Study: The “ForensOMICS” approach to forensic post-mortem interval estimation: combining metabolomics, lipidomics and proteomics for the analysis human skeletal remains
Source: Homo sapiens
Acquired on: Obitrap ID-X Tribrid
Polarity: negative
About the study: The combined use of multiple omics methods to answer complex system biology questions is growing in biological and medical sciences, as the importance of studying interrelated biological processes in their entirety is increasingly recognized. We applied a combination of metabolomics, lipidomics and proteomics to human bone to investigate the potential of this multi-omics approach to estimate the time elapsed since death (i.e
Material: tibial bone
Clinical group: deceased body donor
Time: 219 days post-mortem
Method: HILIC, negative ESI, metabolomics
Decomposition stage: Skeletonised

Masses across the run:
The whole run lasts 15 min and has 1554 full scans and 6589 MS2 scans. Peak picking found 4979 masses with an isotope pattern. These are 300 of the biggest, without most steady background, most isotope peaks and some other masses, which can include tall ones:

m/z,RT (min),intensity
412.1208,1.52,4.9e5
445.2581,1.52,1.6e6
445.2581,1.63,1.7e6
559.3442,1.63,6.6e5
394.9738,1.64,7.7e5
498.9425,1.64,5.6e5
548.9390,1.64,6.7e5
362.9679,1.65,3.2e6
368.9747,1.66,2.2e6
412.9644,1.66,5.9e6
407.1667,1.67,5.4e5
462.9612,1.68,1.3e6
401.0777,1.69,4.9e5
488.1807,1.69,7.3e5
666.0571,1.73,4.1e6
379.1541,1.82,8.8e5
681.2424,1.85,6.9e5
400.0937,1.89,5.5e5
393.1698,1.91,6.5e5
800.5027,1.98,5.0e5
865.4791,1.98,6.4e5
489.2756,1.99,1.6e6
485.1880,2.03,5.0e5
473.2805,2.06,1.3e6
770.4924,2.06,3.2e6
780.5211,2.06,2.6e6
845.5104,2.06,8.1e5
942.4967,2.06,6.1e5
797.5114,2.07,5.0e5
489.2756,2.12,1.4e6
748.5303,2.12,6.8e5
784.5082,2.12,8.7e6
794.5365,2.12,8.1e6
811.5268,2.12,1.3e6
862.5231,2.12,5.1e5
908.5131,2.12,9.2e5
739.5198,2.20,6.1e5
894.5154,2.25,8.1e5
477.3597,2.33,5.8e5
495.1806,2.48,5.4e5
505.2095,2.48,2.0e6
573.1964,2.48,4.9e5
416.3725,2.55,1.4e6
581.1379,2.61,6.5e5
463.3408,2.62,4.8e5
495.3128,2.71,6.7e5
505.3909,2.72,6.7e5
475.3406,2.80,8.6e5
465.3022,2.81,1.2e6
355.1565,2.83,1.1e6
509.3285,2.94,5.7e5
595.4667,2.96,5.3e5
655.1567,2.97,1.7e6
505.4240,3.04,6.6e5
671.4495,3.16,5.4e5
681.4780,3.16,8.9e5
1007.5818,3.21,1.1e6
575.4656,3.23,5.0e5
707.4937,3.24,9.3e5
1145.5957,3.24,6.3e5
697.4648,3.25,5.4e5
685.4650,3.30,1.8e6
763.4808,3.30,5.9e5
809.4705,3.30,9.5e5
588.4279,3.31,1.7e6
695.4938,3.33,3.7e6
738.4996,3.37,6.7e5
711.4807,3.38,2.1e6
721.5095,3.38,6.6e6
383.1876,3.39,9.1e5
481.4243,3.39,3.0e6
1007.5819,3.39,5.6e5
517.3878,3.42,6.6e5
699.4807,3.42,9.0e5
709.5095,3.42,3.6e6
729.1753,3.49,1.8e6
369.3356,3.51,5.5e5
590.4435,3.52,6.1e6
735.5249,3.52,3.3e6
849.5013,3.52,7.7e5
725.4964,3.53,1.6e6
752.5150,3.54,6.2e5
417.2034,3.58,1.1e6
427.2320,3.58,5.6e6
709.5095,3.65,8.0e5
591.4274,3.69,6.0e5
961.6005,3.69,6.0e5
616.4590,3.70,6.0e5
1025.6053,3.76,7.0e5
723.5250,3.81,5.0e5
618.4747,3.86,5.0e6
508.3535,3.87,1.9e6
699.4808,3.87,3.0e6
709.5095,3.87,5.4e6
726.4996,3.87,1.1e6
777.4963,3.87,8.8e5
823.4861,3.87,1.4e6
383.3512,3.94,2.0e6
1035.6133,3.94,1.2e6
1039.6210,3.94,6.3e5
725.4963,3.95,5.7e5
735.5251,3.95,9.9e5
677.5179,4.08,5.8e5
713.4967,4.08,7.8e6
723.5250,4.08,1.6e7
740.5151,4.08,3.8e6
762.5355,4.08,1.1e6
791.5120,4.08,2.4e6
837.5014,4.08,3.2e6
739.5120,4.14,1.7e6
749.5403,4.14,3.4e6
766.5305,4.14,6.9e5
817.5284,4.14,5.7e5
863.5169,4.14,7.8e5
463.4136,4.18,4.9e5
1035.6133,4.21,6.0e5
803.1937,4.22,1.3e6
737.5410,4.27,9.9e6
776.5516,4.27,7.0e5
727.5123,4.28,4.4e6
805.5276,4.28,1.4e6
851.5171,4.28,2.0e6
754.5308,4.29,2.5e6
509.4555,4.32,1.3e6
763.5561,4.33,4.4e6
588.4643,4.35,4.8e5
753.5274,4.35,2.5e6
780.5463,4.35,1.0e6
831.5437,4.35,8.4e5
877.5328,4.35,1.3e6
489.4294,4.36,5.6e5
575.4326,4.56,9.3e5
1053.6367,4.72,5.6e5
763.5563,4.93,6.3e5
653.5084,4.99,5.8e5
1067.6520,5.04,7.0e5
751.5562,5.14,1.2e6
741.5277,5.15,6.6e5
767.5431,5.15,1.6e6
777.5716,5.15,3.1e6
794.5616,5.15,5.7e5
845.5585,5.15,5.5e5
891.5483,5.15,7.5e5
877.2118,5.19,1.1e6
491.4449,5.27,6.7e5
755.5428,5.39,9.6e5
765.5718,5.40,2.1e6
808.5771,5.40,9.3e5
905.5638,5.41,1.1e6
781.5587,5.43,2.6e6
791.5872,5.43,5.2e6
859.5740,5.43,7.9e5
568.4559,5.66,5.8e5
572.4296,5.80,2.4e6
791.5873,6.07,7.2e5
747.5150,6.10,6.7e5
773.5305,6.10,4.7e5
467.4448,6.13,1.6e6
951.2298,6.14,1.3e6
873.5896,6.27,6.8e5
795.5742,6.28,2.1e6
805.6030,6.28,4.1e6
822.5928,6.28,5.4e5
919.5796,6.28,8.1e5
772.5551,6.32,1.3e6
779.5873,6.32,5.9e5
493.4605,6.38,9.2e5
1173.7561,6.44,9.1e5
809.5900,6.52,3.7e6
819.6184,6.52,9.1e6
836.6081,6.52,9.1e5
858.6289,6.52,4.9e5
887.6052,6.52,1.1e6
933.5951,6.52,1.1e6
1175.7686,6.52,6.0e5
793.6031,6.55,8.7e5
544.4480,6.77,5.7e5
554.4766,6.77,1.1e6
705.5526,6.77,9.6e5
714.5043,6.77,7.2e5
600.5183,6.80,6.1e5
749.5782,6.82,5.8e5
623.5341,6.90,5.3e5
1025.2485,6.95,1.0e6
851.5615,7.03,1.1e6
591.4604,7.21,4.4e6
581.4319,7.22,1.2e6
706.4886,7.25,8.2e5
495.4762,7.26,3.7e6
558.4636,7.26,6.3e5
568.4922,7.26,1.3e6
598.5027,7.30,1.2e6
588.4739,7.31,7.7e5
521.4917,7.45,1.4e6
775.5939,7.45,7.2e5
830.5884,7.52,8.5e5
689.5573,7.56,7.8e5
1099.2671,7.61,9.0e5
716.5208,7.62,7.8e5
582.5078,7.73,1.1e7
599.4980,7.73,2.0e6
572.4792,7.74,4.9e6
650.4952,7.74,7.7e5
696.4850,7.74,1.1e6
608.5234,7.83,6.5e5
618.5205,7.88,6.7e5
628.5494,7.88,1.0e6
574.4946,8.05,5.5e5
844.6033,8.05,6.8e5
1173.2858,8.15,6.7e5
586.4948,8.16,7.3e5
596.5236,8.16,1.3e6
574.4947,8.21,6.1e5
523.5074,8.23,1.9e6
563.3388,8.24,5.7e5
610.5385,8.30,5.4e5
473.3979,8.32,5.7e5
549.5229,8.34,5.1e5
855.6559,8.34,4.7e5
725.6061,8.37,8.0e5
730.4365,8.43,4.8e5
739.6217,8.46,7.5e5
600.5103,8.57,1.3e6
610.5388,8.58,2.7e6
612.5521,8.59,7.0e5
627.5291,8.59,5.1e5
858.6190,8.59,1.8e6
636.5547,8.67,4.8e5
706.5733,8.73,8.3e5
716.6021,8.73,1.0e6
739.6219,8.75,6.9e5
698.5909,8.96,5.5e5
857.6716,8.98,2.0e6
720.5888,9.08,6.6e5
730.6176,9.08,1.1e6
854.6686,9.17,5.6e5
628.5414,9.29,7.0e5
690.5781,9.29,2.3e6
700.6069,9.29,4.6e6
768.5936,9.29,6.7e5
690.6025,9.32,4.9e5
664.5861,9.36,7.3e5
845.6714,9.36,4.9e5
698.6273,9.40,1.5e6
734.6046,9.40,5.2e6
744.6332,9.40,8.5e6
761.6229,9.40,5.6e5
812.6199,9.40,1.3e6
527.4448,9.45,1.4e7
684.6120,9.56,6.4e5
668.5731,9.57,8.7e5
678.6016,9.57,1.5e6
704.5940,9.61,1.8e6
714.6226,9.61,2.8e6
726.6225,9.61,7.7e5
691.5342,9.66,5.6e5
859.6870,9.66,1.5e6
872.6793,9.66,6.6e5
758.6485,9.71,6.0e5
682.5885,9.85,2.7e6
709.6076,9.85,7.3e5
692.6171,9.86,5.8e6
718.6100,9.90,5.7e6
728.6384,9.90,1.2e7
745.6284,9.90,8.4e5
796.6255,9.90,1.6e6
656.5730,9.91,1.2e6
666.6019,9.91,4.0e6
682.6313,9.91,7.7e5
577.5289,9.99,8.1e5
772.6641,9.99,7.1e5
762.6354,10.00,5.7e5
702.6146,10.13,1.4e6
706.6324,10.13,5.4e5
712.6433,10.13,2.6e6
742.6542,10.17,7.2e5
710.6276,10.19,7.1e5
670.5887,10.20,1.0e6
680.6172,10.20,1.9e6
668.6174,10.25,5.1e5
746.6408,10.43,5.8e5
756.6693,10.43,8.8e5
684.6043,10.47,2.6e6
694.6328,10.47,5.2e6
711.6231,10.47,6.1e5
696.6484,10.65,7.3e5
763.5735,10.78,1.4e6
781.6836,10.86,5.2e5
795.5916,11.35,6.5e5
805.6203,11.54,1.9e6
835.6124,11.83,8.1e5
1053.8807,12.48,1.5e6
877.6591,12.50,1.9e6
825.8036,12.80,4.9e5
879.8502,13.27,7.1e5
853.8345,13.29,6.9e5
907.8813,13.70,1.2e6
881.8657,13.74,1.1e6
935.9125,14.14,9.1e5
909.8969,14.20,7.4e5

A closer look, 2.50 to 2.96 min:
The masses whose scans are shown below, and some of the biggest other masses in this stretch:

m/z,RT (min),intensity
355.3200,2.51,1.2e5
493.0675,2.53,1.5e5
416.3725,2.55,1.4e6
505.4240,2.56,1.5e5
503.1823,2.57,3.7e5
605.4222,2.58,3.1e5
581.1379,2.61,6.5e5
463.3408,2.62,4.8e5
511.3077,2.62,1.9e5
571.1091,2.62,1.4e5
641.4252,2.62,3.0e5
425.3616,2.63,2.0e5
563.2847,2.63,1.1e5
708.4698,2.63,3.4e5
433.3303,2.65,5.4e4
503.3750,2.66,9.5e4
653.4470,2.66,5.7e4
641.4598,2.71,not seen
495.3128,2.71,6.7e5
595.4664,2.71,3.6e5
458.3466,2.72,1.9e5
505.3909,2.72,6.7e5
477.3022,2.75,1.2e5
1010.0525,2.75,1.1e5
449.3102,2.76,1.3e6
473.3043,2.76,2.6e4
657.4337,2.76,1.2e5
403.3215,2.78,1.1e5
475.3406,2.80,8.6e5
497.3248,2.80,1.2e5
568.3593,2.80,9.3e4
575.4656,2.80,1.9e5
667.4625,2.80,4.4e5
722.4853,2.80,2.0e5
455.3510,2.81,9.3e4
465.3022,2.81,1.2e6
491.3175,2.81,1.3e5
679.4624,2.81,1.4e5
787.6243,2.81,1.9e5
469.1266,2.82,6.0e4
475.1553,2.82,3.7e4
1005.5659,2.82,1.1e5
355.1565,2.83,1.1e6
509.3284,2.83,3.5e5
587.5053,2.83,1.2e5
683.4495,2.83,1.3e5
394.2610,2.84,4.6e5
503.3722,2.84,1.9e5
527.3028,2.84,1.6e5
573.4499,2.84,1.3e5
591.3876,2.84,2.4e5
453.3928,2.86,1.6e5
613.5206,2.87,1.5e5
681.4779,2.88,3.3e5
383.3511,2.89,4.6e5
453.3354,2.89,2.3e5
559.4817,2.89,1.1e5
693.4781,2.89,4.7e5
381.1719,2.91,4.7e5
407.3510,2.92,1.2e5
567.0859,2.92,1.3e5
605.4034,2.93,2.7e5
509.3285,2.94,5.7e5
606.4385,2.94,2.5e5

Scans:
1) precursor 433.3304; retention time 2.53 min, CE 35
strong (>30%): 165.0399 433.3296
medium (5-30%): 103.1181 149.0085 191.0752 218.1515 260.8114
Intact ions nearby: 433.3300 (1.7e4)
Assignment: Ion formula probably C27H45O4-. This scan alone may not settle the call.

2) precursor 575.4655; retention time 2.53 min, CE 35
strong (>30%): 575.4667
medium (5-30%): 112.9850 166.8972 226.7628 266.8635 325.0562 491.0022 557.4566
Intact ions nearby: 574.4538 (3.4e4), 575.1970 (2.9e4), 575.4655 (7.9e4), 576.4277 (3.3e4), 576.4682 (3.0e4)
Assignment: Ion formula probably C36H63O5-. This scan alone may not settle the call.

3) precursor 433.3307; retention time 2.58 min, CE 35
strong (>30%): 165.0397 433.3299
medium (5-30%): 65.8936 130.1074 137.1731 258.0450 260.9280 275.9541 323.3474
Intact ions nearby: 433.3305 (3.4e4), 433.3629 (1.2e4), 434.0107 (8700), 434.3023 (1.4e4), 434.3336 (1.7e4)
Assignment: Ion formula probably C27H45O4-. This scan alone may not settle the call. Some main peaks are unassigned, so the spectrum may be mixed.

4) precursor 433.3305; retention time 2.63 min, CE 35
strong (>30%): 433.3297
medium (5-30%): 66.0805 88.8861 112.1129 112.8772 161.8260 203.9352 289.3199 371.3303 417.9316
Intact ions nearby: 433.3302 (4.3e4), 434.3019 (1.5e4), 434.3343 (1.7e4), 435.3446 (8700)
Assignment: Ion formula probably C27H45O4-. This scan alone may not settle the call. Some main peaks are unassigned, so the spectrum may be mixed.

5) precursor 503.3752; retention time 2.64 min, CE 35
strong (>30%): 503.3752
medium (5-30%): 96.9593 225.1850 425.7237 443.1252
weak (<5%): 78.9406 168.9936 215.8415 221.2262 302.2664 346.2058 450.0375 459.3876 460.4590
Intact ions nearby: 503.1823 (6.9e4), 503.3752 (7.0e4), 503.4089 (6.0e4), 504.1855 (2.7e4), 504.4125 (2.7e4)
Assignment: Ion formula probably C31H51O5-. This scan alone may not settle the call. The spectrum may be mixed.

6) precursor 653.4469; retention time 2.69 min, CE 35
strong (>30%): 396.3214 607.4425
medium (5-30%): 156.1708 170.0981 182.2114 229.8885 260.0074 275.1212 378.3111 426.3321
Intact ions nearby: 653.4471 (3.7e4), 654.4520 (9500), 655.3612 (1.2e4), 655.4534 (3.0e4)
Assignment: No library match. Candidate ion formulas, none certain: C34H61N4O8-, score 0.12. Losses from the precursor: CH2O2 to 607.4425.

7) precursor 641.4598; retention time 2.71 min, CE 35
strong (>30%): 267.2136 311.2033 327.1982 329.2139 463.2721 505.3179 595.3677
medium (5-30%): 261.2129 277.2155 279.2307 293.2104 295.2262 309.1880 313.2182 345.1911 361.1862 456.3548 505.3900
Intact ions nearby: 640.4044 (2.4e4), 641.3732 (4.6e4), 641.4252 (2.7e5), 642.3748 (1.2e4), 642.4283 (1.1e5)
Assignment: The ion is C36H65O9-. This scan alone may not settle the call. (p = 0.95).
Peak formulas, by exact mass:
- 277.2155 = C18H29O2-
- 279.2307 = C18H31O2-
- 293.2104 = C18H29O3-
- 295.2262 = C18H31O3-
- 309.1880 = C14H29O7-
- 313.2182 = C21H29O2-
- 329.2139 = C21H29O3-
- 345.1911 = C17H29O7-
- 361.1862 = C17H29O8-
- 505.3900 = C31H53O5-

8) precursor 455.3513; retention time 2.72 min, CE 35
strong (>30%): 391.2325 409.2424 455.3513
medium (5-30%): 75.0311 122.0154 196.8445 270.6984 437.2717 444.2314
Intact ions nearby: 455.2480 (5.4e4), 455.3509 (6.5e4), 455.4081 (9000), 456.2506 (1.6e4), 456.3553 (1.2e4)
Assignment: The ion is C30H47O3-. This scan alone may not settle the call. Some main peaks are unassigned, so the spectrum may be mixed.

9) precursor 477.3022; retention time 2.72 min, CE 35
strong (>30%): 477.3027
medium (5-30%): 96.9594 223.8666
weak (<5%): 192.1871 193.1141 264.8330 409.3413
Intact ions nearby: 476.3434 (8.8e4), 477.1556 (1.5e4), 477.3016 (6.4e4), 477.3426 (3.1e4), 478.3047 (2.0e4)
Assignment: Ion formula probably C28H45O4S-. Another ion of the same compound would help confirm this. (p = 0.88) The spectrum may be mixed.
Peak formulas, by exact mass:
- 96.9594 = HO4S-
- 477.3027 = C28H45O4S- (precursor)

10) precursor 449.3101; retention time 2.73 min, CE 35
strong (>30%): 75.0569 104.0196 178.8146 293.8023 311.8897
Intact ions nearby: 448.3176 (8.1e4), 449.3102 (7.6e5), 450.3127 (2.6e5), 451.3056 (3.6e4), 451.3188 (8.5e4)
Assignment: Ion formula probably C27H45O3S-. Another ion of the same compound would help confirm this. Some main peaks are unassigned, so the spectrum may be mixed.

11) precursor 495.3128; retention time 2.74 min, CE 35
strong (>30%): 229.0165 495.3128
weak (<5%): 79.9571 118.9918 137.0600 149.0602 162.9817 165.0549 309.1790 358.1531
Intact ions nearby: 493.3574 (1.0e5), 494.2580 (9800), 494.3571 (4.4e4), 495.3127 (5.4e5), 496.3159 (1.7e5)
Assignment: The ion is C28H47O5S-. (p = 0.92).
Peak formulas, by exact mass:
- 149.0602 = C9H9O2-
- 229.0165 = C9H9O5S-
- 495.3128 = C28H47O5S- (precursor)

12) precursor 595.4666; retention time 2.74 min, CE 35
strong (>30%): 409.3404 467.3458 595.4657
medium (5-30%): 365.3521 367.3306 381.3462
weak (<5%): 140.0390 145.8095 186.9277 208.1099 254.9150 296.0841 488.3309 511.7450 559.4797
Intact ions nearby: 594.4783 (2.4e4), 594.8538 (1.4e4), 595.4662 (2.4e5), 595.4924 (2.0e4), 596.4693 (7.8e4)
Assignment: Ion formula probably C34H63N2O6-. (p = 0.62).
Peak formulas, by exact mass:
- 365.3521 = C23H45N2O-
- 367.3306 = C22H43N2O2-
- 381.3462 = C23H45N2O2-
- 409.3404 = C24H45N2O3-
- 467.3458 = C26H47N2O5-
- 595.4657 = C34H63N2O6- (precursor)

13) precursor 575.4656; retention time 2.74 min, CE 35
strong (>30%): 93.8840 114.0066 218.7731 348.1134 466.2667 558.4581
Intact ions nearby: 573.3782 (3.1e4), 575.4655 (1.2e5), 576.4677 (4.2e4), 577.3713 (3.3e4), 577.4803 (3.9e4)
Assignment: Ion formula probably C36H63O5-. This scan alone may not settle the call. Some main peaks are unassigned, so the spectrum may be mixed.

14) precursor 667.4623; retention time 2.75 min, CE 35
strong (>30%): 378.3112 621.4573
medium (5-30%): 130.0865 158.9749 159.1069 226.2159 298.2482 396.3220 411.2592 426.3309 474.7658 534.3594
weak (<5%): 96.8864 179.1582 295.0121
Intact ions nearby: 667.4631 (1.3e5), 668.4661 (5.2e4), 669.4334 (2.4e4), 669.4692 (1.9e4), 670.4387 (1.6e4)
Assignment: Ion formula probably C35H63N4O8-. (p = 0.81).
Peak formulas, by exact mass:
- 130.0865 = C6H12NO2-
- 226.2159 = C14H28NO-
- 298.2482 = C16H32N3O2-
- 378.3112 = C22H40N3O2-
- 411.2592 = C20H35N4O5-
- 426.3309 = C23H44N3O4-
- 534.3594 = C34H48NO4-
- 621.4573 = C34H61N4O6-

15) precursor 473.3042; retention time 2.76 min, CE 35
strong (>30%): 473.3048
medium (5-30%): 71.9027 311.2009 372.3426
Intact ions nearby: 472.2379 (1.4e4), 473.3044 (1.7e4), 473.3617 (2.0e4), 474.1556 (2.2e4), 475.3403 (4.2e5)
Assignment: The ion is C32H41O3-. This scan alone may not settle the call. The spectrum may be mixed.

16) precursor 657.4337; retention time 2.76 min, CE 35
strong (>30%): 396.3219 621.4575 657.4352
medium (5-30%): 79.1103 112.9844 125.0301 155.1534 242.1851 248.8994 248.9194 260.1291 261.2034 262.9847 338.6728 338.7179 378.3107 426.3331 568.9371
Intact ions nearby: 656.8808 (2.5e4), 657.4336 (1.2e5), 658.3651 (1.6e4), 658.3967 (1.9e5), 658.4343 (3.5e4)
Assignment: Ion formula probably C37H62NaO8-. Another ion of the same compound would help confirm this.

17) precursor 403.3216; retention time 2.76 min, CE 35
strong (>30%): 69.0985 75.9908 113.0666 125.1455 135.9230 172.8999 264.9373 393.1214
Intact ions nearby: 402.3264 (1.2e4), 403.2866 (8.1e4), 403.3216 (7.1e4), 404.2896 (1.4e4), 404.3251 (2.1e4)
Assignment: Ion formula probably C26H43O3-. Another ion of the same compound would help confirm this. Some main peaks are unassigned, so the spectrum may be mixed. The spectrum may be mixed.

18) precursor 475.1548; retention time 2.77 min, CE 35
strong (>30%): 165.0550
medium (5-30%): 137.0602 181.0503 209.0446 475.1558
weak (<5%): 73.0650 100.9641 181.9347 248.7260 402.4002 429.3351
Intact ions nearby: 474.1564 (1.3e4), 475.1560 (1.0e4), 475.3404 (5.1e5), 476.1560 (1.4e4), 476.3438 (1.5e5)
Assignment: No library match. No confident formula. The spectrum may be mixed.

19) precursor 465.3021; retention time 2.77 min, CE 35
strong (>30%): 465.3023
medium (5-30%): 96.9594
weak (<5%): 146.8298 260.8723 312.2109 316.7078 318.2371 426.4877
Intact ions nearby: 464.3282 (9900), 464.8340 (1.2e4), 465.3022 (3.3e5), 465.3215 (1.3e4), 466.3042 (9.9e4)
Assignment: Tentatively cholesterol sulfate, CC(C)CCCC(C)C1CCC2C3CC=C4CC(OS(=O)(=O)O)CCC4(C)C3CCC12C or a related isomer (C27H46O4S, [M-H]-). (p = 0.52).
Candidates for C27H46O4S [M-H]-, with the chance of each:
- 0.47 cholesterol sulfate, CC(C)CCCC(C)C1CCC2C3CC=C4CC(OS(=O)(=O)O)CCC4(C)C3CCC12C
- 0.04 CC(CCC(C)(C)C)C1CCC2C3CC=C4CC(OS(=O)(=O)O)CCC4(C)C3CCC12C
- 0.03 CC(C)CCCC(C)C1CC2C3CC=C4CC(OS(=O)(=O)O)CCC4(C)C3CCC2(C)C1
- 0.46 not listed
Peak formulas, by exact mass:
- 96.9594 = HO4S-
- 465.3023 = C27H45O4S- (precursor)

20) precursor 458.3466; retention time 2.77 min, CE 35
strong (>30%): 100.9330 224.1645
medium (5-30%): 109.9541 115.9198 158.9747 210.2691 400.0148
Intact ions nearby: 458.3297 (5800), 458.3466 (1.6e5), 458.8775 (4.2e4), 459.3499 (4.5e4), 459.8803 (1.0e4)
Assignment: Ion formula probably C25H48NO6-. This scan alone may not settle the call. (p = 0.88).
Peak formulas, by exact mass:
- 224.1645 = C13H22NO2-

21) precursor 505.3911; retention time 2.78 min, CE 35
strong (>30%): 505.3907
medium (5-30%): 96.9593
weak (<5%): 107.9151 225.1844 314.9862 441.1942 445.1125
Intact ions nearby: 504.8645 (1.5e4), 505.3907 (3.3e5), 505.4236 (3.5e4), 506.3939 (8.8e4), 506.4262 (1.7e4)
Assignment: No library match. Candidate ion formulas, none certain: C28H57O5S-, score 0.09.

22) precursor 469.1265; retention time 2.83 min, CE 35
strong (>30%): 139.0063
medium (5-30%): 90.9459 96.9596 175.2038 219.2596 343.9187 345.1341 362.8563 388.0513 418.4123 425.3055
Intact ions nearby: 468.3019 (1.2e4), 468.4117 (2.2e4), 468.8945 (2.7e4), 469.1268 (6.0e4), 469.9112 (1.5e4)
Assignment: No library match. Candidate ion formulas, none certain: C20H25N2O9S-, score 0.10.

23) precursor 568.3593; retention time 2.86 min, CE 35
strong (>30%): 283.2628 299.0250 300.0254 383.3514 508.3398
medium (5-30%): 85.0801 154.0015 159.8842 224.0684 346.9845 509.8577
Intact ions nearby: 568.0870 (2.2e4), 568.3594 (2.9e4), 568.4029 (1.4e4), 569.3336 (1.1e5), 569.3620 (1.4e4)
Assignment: Tentatively the lipid LPC 18:0 (C26H54NO7P, [M+HCOO]-). (p = 0.57) The spectrum may be mixed.
Peak formulas, by exact mass:
- 224.0684 = C7H15NO5P-
- 283.2628 = C18H35O2-
- 383.3514 = C24H47O3-
- 508.3398 = C25H51NO7P-

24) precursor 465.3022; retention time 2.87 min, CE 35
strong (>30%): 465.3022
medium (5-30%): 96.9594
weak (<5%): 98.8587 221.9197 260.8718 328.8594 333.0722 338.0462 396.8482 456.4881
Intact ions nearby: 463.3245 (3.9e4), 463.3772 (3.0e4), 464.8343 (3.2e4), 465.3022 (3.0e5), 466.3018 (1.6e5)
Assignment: Tentatively cholesterol sulfate, CC(C)CCCC(C)C1CCC2C3CC=C4CC(OS(=O)(=O)O)CCC4(C)C3CCC12C or a related isomer (C27H46O4S, [M-H]-). (p = 0.62).
Candidates for C27H46O4S [M-H]-, with the chance of each:
- 0.28 cholesterol sulfate, CC(C)CCCC(C)C1CCC2C3CC=C4CC(OS(=O)(=O)O)CCC4(C)C3CCC12C
- 0.03 CC(CCC(C)(C)C)C1CCC2C3CC=C4CC(OS(=O)(=O)O)CCC4(C)C3CCC12C
- 0.69 not listed
Peak formulas, by exact mass:
- 96.9594 = HO4S-
- 465.3022 = C27H45O4S- (precursor)

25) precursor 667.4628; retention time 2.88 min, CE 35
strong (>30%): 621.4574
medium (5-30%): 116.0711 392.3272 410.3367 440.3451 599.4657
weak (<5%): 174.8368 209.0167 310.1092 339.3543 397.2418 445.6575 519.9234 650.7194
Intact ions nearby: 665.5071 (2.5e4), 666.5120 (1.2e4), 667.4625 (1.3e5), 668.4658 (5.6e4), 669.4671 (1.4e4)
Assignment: Ion formula probably C35H63N4O8-. This scan alone may not settle the call. (p = 0.79).
Peak formulas, by exact mass:
- 116.0711 = C5H10NO2-
- 392.3272 = C23H42N3O2-
- 410.3367 = C23H44N3O3-
- 440.3451 = C24H46N3O4-
- 599.4657 = C33H63N2O7-
- 621.4574 = C34H61N4O6-

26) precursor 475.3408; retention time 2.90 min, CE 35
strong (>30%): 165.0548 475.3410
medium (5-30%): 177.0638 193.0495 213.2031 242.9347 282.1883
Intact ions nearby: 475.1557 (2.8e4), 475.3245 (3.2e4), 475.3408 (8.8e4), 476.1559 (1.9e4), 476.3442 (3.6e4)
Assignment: Ion formula probably C29H47O5-. This scan alone may not settle the call. (p = 0.87).
Peak formulas, by exact mass:
- 165.0548 = C9H9O3-
- 193.0495 = C10H9O4-
- 475.3410 = C29H47O5- (precursor)

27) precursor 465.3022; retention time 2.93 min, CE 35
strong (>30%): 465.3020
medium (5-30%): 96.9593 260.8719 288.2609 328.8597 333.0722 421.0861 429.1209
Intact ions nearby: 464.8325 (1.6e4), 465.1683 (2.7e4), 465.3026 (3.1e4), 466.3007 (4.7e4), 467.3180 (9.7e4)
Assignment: Ion formula probably C27H45O4S-. The spectrum may be mixed.

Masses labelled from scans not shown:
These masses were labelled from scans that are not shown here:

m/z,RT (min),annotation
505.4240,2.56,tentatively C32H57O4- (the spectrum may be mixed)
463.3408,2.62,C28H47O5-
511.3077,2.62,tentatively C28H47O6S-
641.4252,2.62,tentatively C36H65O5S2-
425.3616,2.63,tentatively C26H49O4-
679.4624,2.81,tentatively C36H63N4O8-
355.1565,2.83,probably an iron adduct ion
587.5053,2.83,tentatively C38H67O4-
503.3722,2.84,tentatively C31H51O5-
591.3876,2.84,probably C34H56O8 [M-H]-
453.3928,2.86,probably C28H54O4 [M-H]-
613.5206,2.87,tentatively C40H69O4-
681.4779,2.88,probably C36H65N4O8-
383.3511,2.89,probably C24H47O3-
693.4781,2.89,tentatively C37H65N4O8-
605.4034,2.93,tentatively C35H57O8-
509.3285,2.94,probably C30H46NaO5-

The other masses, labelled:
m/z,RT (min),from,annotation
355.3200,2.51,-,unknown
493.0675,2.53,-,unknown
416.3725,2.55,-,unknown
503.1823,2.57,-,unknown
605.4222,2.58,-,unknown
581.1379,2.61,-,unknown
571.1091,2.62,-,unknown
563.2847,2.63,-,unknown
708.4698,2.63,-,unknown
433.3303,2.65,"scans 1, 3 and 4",tentatively C27H45O4-
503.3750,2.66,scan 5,tentatively C31H51O5- (the spectrum may be mixed)
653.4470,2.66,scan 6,unknown
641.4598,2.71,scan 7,"probably C36H65O9- (not in the survey scan, so doubtful)"
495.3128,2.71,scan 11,C28H47O5S-
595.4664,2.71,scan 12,tentatively C34H63N2O6-
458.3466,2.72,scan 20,tentatively C25H48NO6-
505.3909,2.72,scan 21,unknown
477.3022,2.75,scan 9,tentatively C28H45O4S- (the spectrum may be mixed)
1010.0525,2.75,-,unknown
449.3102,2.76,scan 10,tentatively C27H45O3S- (the spectrum may be mixed)
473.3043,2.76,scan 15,probably C32H41O3- (the spectrum may be mixed)
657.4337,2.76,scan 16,tentatively C37H62NaO8-
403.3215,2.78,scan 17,tentatively C26H43O3- (the spectrum may be mixed)
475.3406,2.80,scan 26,tentatively C29H47O5-
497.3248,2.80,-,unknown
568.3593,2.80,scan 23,"tentatively LPC 18:0, C26H54NO7P [M+HCOO]- (the spectrum may be mixed)"
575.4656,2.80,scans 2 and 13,tentatively C36H63O5-
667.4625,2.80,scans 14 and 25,tentatively C35H63N4O8-
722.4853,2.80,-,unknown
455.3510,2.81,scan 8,probably C30H47O3- (the spectrum may be mixed)
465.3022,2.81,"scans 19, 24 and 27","tentatively cholesterol sulfate or an isomer, C27H46O4S [M-H]-"
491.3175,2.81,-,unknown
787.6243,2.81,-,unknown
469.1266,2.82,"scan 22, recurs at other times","unknown (perhaps background, or a peak's tail)"
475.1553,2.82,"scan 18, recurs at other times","unknown (perhaps background, or a peak's tail)"
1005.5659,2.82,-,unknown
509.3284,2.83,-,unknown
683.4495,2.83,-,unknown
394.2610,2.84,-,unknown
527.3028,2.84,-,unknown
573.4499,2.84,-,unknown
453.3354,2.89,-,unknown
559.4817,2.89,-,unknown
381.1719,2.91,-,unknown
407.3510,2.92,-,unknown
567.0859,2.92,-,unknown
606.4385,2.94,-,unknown